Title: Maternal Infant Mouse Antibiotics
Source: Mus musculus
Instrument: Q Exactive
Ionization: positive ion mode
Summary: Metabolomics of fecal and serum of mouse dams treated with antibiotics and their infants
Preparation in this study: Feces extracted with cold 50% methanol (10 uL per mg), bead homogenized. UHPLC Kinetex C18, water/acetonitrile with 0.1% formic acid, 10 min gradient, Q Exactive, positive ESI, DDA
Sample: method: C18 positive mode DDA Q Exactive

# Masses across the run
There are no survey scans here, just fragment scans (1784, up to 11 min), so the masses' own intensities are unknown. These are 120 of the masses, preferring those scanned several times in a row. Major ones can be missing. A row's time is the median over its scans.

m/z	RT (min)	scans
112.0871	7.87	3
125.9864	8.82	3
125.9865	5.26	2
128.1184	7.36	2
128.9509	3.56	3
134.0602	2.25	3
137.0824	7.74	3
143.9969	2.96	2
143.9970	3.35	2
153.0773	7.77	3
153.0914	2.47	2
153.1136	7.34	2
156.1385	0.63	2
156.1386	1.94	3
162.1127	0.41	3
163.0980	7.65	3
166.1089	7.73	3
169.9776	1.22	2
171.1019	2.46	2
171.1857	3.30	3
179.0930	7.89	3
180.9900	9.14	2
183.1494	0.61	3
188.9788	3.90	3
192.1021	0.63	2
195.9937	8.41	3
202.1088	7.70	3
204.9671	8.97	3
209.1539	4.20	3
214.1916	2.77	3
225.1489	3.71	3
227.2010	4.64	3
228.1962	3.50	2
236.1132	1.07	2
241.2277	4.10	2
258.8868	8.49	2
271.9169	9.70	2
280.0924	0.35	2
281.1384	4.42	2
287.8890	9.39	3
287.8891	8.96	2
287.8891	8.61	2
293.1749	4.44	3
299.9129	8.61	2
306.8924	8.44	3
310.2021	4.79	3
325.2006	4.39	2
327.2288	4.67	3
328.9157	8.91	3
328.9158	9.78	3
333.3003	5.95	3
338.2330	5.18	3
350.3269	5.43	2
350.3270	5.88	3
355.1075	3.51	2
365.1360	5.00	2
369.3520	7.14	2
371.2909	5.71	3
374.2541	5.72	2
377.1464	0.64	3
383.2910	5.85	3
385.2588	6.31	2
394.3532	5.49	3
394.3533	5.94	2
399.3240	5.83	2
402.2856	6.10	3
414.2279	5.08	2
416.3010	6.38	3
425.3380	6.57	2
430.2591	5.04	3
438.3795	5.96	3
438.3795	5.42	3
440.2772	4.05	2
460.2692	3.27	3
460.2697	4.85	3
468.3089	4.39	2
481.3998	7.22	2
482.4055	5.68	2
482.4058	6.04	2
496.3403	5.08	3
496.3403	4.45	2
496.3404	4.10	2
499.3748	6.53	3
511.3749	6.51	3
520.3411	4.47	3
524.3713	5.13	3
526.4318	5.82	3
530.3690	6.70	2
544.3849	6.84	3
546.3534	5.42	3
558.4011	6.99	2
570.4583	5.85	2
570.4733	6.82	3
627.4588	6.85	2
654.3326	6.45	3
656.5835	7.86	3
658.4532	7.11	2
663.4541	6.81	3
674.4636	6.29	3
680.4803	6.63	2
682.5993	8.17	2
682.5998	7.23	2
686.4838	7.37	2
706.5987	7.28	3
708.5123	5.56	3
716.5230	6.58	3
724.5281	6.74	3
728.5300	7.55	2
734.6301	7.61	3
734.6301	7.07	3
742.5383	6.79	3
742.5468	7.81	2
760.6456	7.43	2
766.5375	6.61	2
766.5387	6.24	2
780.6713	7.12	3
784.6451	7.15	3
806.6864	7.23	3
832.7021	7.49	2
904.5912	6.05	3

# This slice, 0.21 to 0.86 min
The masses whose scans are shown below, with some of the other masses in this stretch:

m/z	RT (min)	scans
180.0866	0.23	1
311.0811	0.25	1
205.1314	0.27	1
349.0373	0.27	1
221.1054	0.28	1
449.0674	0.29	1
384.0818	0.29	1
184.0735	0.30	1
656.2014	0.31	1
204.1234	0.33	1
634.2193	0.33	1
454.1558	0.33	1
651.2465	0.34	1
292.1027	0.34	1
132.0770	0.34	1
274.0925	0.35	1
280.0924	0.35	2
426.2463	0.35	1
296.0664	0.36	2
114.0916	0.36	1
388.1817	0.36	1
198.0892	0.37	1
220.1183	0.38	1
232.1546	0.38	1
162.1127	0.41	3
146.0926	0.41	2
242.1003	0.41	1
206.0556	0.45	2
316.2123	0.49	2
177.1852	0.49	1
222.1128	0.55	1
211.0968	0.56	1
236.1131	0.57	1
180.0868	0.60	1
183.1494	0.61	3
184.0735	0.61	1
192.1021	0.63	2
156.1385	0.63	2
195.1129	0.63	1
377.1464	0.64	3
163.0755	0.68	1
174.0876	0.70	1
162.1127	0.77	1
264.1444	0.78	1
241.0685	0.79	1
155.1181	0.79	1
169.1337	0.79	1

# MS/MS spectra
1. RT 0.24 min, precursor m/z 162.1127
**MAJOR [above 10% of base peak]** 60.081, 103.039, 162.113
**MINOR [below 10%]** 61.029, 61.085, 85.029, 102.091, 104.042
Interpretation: The ion is C7H16NO3+.
Peak formulas, by exact mass: 60.081 C3H10N+; 61.029 C2H5O2+; 85.029 C4H5O2+; 102.091 C5H12NO+ loss of C2H4O2; 103.039 C4H7O3+ loss of C3H9N; 162.113 C7H16NO3+ (precursor)

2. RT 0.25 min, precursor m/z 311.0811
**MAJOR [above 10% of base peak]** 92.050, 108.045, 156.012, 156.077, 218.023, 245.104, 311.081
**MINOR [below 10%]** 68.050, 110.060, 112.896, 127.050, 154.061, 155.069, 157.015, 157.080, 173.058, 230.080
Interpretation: Sulfadimethoxine, C12H14N4O4S, [M+H]+, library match (level 2). SMILES c1(S(=O)(=O)Nc2cc(OC)nc(OC)n2)ccc(N)cc1 The spectrum does not separate it from Sulfadoxine (COc1ncnc(NS(=O)(=O)c2ccc(N)cc2)c1OC).
Peak formulas, by exact mass: 92.050 C6H6N+; 108.045 C6H6NO+; 110.060 C6H8NO+; 127.050 C5H7N2O2+; 154.061 C6H8N3O2+; 156.012 C6H6NO2S+; 156.077 C6H10N3O2+; 218.023 C6H8N3O4S+ loss of C6H7N; 245.104 C12H13N4O2+ loss of H2O2S; 311.081 C12H15N4O4S+ (precursor)

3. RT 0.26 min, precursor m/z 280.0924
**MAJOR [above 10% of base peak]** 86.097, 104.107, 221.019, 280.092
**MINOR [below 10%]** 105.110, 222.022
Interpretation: C8H20NO6P, seen as [M+Na]+; assigned to Glycero-3-phosphocholine, C[N+](C)(C)CCOP(=O)([O-])OCC(O)CO. Likely class: Glycerophospholipids.
Peak formulas, by exact mass: 86.097 C5H12N+; 104.107 C5H14NO+ choline; 221.019 C5H11NaO6P+ (piece *CCOP(=O)([O-])OCC(O)CO); 280.092 C8H20NNaO6P+ (precursor)
Chance of each structure for C8H20NO6P [M+Na]+: 98% Glycero-3-phosphocholine, C[N+](C)(C)CCOP(=O)([O-])OCC(O)CO; 2% none of these

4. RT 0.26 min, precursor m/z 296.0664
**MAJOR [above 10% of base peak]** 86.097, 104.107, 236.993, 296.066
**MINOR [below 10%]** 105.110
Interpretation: Elutes with scan 3, and together they fit one molecule, C8H20NO6P, as [M+Na]+ there and [M+K]+ here. C8H20NO6P, seen as [M+K]+; assigned to Glycero-3-phosphocholine, C[N+](C)(C)CCOP(=O)([O-])OCC(O)CO.
Peak formulas, by exact mass: 86.097 C5H12N+; 104.107 C5H14NO+ choline; 236.993 C5H11KO6P+ (piece *CCOP(=O)([O-])OCC(O)CO); 296.066 C8H20KNO6P+ (precursor)
Chance of each structure for C8H20NO6P [M+K]+: 95% Glycero-3-phosphocholine, C[N+](C)(C)CCOP(=O)([O-])OCC(O)CO; 5% none of these

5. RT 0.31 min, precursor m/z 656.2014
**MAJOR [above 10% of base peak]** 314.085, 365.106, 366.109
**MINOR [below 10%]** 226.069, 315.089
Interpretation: Glycan 3'-Sialyllactose, CC(=O)NC1C(O)CC(OC2C(O)C(CO)OC(OC3C(CO)OC(O)C(O)C3O)C2O)(C(=O)O)OC1C(O)C(O)CO or a close isomer (C23H39NO19, [M+Na]+).
Peak formulas, by exact mass: 314.085 C11H17NNaO8+; 365.106 C12H22NaO11+
Chance of each structure for C23H39NO19 [M+Na]+: 5% Glycan 3'-Sialyllactose, CC(=O)NC1C(O)CC(OC2C(O)C(CO)OC(OC3C(CO)OC(O)C(O)C3O)C2O)(C(=O)O)OC1C(O)C(O)CO; 5% CC(=O)NC1C(O)CC(OCC2OC(OC(C(O)CO)C(O)C(O)C=O)C(O)C(O)C2O)(C(=O)O)OC1C(O)C(O)CO; 4% CC(=O)NC1C(O)CC(OC2C(CO)OC(OC3C(CO)OC(O)C(O)C3O)C(O)C2O)(C(=O)O)OC1C(O)C(O)CO; 3% CC(=O)NC1C(O)CC(OC2C(O)C(CO)OC(OCC3OC(O)C(O)C(O)C3O)C2O)(C(=O)O)OC1C(O)C(O)CO; 83% none of these

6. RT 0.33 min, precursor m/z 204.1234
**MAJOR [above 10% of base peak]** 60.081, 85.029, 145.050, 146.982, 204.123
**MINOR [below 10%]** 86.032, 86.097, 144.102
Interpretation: C9H18NO4, seen as [M]+. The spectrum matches Acetylcarnitine, CC(=O)OC(CC(=O)O)C[N+](C)(C)C (MSI level 2). Lipid shorthand: CAR 2:0. A positional isomer or stereoisomer could give the same spectrum.
Peak formulas, by exact mass: 60.081 C3H10N+ protonated trimethylamine; 85.029 C4H5O2+ acylcarnitine marker; 144.102 C7H14NO2+ loss of C2H4O2; 145.050 C6H9O4+ (piece *CC(CC(=O)O)OC(C)=O); 204.123 C9H18NO4+ (precursor)

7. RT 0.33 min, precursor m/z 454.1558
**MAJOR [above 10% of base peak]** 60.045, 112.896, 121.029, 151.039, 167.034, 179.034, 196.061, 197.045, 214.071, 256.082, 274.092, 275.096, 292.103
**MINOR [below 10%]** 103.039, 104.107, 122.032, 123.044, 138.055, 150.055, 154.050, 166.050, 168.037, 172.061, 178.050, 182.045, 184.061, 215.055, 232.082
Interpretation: The ion is C17H28NO13+. Likely class: Organooxygen compounds.
Peak formulas, by exact mass: 60.045 C2H6NO+; 103.039 C4H7O3+; 104.107 C5H14NO+; 121.029 C7H5O2+; 123.044 C7H7O2+; 138.055 C7H8NO2+; 150.055 C8H8NO2+; 151.039 C8H7O3+; 154.050 C7H8NO3+; 166.050 C8H8NO3+; 167.034 C8H7O4+; 172.061 C7H10NO4+; 178.050 C9H8NO3+; 179.034 C9H7O4+; 184.061 C8H10NO4+; 196.061 C9H10NO4+; 197.045 C9H9O5+; 214.071 C9H12NO5+; 215.055 C9H11O6+; 232.082 C9H14NO6+; 256.082 C11H14NO6+; 274.092 C11H16NO7+; 292.103 C11H18NO8+

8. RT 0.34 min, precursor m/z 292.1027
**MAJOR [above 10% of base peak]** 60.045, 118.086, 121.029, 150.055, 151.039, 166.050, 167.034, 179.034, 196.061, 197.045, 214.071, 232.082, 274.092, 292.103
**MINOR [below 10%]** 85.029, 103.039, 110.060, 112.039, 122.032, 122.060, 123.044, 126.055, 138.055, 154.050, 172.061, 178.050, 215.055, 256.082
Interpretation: The ion is C11H18NO8+.
Peak formulas, by exact mass: 60.045 C2H6NO+; 85.029 C4H5O2+; 103.039 C4H7O3+; 110.060 C6H8NO+; 112.039 C5H6NO2+; 118.086 C5H12NO2+; 121.029 C7H5O2+; 122.060 C7H8NO+; 123.044 C7H7O2+; 126.055 C6H8NO2+; 138.055 C7H8NO2+; 150.055 C8H8NO2+; 151.039 C8H7O3+; 154.050 C7H8NO3+; 166.050 C8H8NO3+; 167.034 C8H7O4+; 172.061 C7H10NO4+; 178.050 C9H8NO3+; 179.034 C9H7O4+; 196.061 C9H10NO4+; 197.045 C9H9O5+; 214.071 C9H12NO5+ loss of C2H6O3; 215.055 C9H11O6+ loss of C2H7NO2; 232.082 C9H14NO6+ loss of C2H4O2; 256.082 C11H14NO6+ loss of 2 H2O; 274.092 C11H16NO7+ loss of H2O; 292.103 C11H18NO8+ (precursor)

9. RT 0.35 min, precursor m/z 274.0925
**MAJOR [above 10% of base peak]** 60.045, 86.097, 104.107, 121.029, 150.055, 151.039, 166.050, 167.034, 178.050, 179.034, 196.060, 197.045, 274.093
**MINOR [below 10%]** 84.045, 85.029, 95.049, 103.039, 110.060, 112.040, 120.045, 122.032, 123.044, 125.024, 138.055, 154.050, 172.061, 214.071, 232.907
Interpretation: The ion is C11H16NO7+.
Peak formulas, by exact mass: 60.045 C2H6NO+; 84.045 C4H6NO+; 85.029 C4H5O2+; 86.097 C5H12N+; 95.049 C6H7O+; 103.039 C4H7O3+; 110.060 C6H8NO+; 112.040 C5H6NO2+; 120.045 C7H6NO+; 121.029 C7H5O2+; 123.044 C7H7O2+; 125.024 C6H5O3+; 138.055 C7H8NO2+; 150.055 C8H8NO2+; 151.039 C8H7O3+; 154.050 C7H8NO3+; 166.050 C8H8NO3+; 167.034 C8H7O4+; 172.061 C7H10NO4+; 178.050 C9H8NO3+; 179.034 C9H7O4+; 196.060 C9H10NO4+ loss of C2H6O3; 197.045 C9H9O5+ loss of C2H7NO2; 214.071 C9H12NO5+ loss of C2H4O2; 274.093 C11H16NO7+ (precursor)

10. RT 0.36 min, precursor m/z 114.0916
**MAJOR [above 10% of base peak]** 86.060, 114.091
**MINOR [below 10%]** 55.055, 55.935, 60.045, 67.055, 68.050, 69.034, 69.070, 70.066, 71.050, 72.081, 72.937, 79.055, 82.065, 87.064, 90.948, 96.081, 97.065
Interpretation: The ion is C6H12NO+.
Peak formulas, by exact mass: 55.055 C4H7+ loss of C2H5NO; 60.045 C2H6NO+ loss of C4H6; 67.055 C5H7+ loss of CH5NO; 68.050 C4H6N+ loss of C2H6O; 69.034 C4H5O+ loss of C2H7N; 69.070 C5H9+ loss of CH3NO; 70.066 C4H8N+ loss of C2H4O; 71.050 C4H7O+ loss of C2H5N; 72.081 C4H10N+ loss of C2H2O; 79.055 C6H7+ loss of H2O + NH3; 82.065 C5H8N+ loss of CH4O; 86.060 C4H8NO+ loss of C2H4; 96.081 C6H10N+ loss of H2O; 97.065 C6H9O+ loss of NH3; 114.091 C6H12NO+ (precursor)

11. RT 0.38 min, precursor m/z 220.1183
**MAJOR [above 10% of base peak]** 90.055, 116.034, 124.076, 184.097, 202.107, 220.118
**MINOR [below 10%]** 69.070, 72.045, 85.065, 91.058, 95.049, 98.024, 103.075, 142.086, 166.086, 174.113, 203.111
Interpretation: Level 2: pantothenic acid | C9H17NO5 | [M+H]+ | CC(C)(CO)C(O)C(=O)NCCC(=O)O.
Peak formulas, by exact mass: 69.070 C5H9+; 72.045 C3H6NO+; 85.065 C5H9O+; 90.055 C3H8NO2+; 95.049 C6H7O+; 98.024 C4H4NO2+; 103.075 C5H11O2+ (piece *C(O)C(C)(C)CO); 116.034 C4H6NO3+ (piece *C(=O)NCCC(=O)O); 124.076 C7H10NO+; 142.086 C7H12NO2+ loss of C2H6O3; 166.086 C9H12NO2+ loss of 3 H2O; 174.113 C8H16NO3+ loss of CH2O2; 184.097 C9H14NO3+ loss of 2 H2O; 202.107 C9H16NO4+ loss of H2O; 220.118 C9H18NO5+ (precursor)

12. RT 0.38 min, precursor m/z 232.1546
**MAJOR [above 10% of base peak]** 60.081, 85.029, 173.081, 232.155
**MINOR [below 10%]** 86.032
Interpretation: [M+H]+ of CAR 4:0, C11H21NO4; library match, given at the level the spectrum supports.
Peak formulas, by exact mass: 60.081 C3H10N+; 85.029 C4H5O2+; 173.081 C8H13O4+ loss of C3H9N; 232.155 C11H22NO4+ (precursor)

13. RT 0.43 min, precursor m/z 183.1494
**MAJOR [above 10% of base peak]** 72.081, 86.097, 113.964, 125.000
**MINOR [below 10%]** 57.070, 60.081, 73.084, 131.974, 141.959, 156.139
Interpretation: Likely formula C10H18N2O ([M+H]+, ion C10H19N2O+).
Peak formulas, by exact mass: 57.070 C4H9+; 60.081 C3H10N+; 72.081 C4H10N+; 86.097 C5H12N+ loss of C5H7NO; 156.139 C9H18NO+ loss of HCN

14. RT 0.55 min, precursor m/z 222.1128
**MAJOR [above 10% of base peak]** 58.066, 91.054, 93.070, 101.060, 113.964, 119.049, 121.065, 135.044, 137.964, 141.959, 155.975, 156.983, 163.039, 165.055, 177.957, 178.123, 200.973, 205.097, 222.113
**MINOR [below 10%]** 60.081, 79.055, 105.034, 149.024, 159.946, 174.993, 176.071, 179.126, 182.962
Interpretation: The ion is C12H16NO3+.
Peak formulas, by exact mass: 58.066 C3H8N+; 60.081 C3H10N+; 79.055 C6H7+; 91.054 C7H7+; 93.070 C7H9+; 101.060 C5H9O2+; 105.034 C7H5O+; 119.049 C8H7O+; 121.065 C8H9O+; 135.044 C8H7O2+ loss of C4H9NO; 149.024 C8H5O3+ loss of C4H11N; 163.039 C9H7O3+ loss of C3H9N; 165.055 C9H9O3+ loss of C3H7N; 176.071 C10H10NO2+ loss of C2H6O; 178.123 C11H16NO+ loss of CO2; 222.113 C12H16NO3+ (precursor)

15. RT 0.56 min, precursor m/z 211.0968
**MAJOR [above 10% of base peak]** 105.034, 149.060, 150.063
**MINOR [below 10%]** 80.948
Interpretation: Likely formula C11H14O4 ([M+H]+, ion C11H15O4+).
Peak formulas, by exact mass: 105.034 C7H5O+; 149.060 C9H9O2+ loss of C2H6O2
Chance of each structure for C11H14O4 [M+H]+: 56% 2-(2-Hydroxyethoxy)ethyl benzoate, O=C(OCCOCCO)c1ccccc1; 44% none of these

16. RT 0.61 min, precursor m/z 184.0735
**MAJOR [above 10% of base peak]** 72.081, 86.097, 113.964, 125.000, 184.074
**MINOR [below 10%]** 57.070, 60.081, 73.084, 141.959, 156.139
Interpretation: The ion is C5H15NO4P+.
Peak formulas, by exact mass: 57.070 C4H9+; 60.081 C3H10N+; 72.081 C4H10N+; 86.097 C5H12N+ loss of H3PO4; 125.000 C2H6O4P+ loss of C3H9N; 184.074 C5H15NO4P+ (precursor)
Chance of each structure for C5H14NO4P [M]+: 27% Phosphocholine, C[N+](C)(C)CCOP(=O)([O-])O; 73% none of these

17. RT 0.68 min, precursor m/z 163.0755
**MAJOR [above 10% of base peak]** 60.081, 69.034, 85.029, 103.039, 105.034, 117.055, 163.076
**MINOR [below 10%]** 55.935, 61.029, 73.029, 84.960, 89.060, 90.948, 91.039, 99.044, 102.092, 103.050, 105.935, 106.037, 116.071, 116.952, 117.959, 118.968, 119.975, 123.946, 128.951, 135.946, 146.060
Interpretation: The ion is C10H11O2+. Possibly formed in the source.
Peak formulas, by exact mass: 61.029 C2H5O2+; 69.034 C4H5O+ loss of C6H6O; 85.029 C4H5O2+ loss of C6H6; 99.044 C5H7O2+ loss of C5H4; 105.034 C7H5O+ loss of C3H6O; 163.076 C10H11O2+ (precursor)

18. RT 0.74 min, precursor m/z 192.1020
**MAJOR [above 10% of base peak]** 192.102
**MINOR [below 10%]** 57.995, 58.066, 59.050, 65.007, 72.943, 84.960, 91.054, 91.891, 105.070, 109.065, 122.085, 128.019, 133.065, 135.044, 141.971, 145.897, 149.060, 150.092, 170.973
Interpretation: The ion is C11H14NO2+.
Peak formulas, by exact mass: 58.066 C3H8N+; 59.050 C3H7O+; 91.054 C7H7+; 105.070 C8H9+ loss of C3H5NO2; 109.065 C7H9O+ loss of C4H5NO; 133.065 C9H9O+ loss of C2H5NO; 135.044 C8H7O2+ loss of C3H7N; 149.060 C9H9O2+ loss of C2H5N; 150.092 C9H12NO+ loss of C2H2O; 192.102 C11H14NO2+ (precursor)

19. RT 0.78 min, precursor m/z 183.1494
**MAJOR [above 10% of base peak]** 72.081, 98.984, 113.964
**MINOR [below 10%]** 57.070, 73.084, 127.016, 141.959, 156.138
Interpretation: Likely formula C10H18N2O ([M+H]+, ion C10H19N2O+).
Peak formulas, by exact mass: 57.070 C4H9+; 72.081 C4H10N+; 156.138 C9H18NO+ loss of HCN

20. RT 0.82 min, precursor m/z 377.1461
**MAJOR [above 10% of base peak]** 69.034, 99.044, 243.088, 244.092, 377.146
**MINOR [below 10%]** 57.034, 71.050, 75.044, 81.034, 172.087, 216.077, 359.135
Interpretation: Neutral formula C17H20N4O6 ([M+H]+); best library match Riboflavin, SMILES Cc1cc2nc3c(=O)[nH]c(=O)nc-3n(CC(O)C(O)C(O)CO)c2cc1C.
Peak formulas, by exact mass: 57.034 C3H5O+; 69.034 C4H5O+; 71.050 C4H7O+; 75.044 C3H7O2+; 81.034 C5H5O+; 99.044 C5H7O2+; 172.087 C10H10N3+; 216.077 C11H10N3O2+; 243.088 C12H11N4O2+ (piece *n1c2nc(=O)[nH]c(=O)c-2nc2cc(C)c(C)cc21); 359.135 C17H19N4O5+ loss of H2O; 377.146 C17H21N4O6+ (precursor)

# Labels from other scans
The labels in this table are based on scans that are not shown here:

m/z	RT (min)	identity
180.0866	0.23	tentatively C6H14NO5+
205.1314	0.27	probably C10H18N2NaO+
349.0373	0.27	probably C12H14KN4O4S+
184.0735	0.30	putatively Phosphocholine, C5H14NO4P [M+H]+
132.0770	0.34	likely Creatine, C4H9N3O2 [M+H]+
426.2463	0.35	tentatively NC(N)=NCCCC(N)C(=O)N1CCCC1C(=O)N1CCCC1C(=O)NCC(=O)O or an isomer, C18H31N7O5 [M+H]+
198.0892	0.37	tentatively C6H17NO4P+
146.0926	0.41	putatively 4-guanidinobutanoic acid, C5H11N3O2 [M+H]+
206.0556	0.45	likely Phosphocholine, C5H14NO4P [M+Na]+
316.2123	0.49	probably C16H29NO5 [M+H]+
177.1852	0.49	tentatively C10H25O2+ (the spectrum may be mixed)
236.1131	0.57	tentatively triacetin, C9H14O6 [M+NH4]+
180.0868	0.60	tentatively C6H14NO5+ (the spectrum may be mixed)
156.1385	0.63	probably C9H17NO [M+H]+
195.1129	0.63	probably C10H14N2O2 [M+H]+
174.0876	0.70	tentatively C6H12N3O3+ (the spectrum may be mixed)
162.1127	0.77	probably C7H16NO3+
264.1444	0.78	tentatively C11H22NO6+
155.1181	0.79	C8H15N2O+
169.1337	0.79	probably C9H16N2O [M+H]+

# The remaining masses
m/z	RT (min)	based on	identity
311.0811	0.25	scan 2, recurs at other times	putatively Sulfadimethoxine or an isomer, C12H14N4O4S [M+H]+, often an added standard (perhaps background, or a peak's tail)
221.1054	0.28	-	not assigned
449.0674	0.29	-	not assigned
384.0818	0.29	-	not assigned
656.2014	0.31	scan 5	Glycan 3'-Sialyllactose or an isomer, C23H39NO19 [M+Na]+
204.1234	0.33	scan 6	putatively Acetylcarnitine, C9H18NO4 [M]+
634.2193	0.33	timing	probably [M+H]+ of the molecule that gives 656.2014 (Glycan 3'-Sialyllactose or an isomer)
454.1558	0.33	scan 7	C17H28NO13+
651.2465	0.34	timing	probably [M+NH4]+ of the molecule that gives 656.2014 (Glycan 3'-Sialyllactose or an isomer)
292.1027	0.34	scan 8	C11H18NO8+
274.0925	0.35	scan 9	C11H16NO7+
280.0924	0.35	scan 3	Glycero-3-phosphocholine, C8H20NO6P [M+Na]+
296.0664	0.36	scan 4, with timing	probably [M+K]+ of the molecule that gives 280.0924 (Glycero-3-phosphocholine)
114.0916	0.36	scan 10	C6H12NO+
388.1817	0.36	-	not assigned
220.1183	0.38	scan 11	putatively pantothenic acid, C9H17NO5 [M+H]+
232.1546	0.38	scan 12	putatively CAR 4:0, C11H21NO4 [M+H]+
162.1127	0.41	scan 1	C7H16NO3+
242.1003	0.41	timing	probably [M+Na]+ of the molecule that gives 220.1183 (putatively pantothenic acid)
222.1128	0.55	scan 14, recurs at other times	C12H16NO3+ (perhaps background, or a peak's tail)
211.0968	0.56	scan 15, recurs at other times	probably C11H14O4 [M+H]+ (perhaps background, or a peak's tail)
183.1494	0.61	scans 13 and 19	probably C10H18N2O [M+H]+
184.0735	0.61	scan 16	C5H15NO4P+
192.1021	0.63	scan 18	C11H14NO2+
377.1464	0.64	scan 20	putatively Riboflavin, C17H20N4O6 [M+H]+
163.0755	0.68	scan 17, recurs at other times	C10H11O2+ (perhaps background, or a peak's tail)
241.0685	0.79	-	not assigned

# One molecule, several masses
- At 0.31 min, 3 masses probably come from one molecule, Glycan 3'-Sialyllactose or an isomer (C23H39NO19): 656.2014 [M+Na]+, 634.2193 [M+H]+ and 651.2465 [M+NH4]+.
- At 0.35 min, 2 masses probably come from one molecule, Glycero-3-phosphocholine (C8H20NO6P): 280.0924 [M+Na]+ and 296.0664 [M+K]+.
- At 0.38 min, 2 masses probably come from one molecule, putatively pantothenic acid (C9H17NO5): 220.1183 [M+H]+ and 242.1003 [M+Na]+.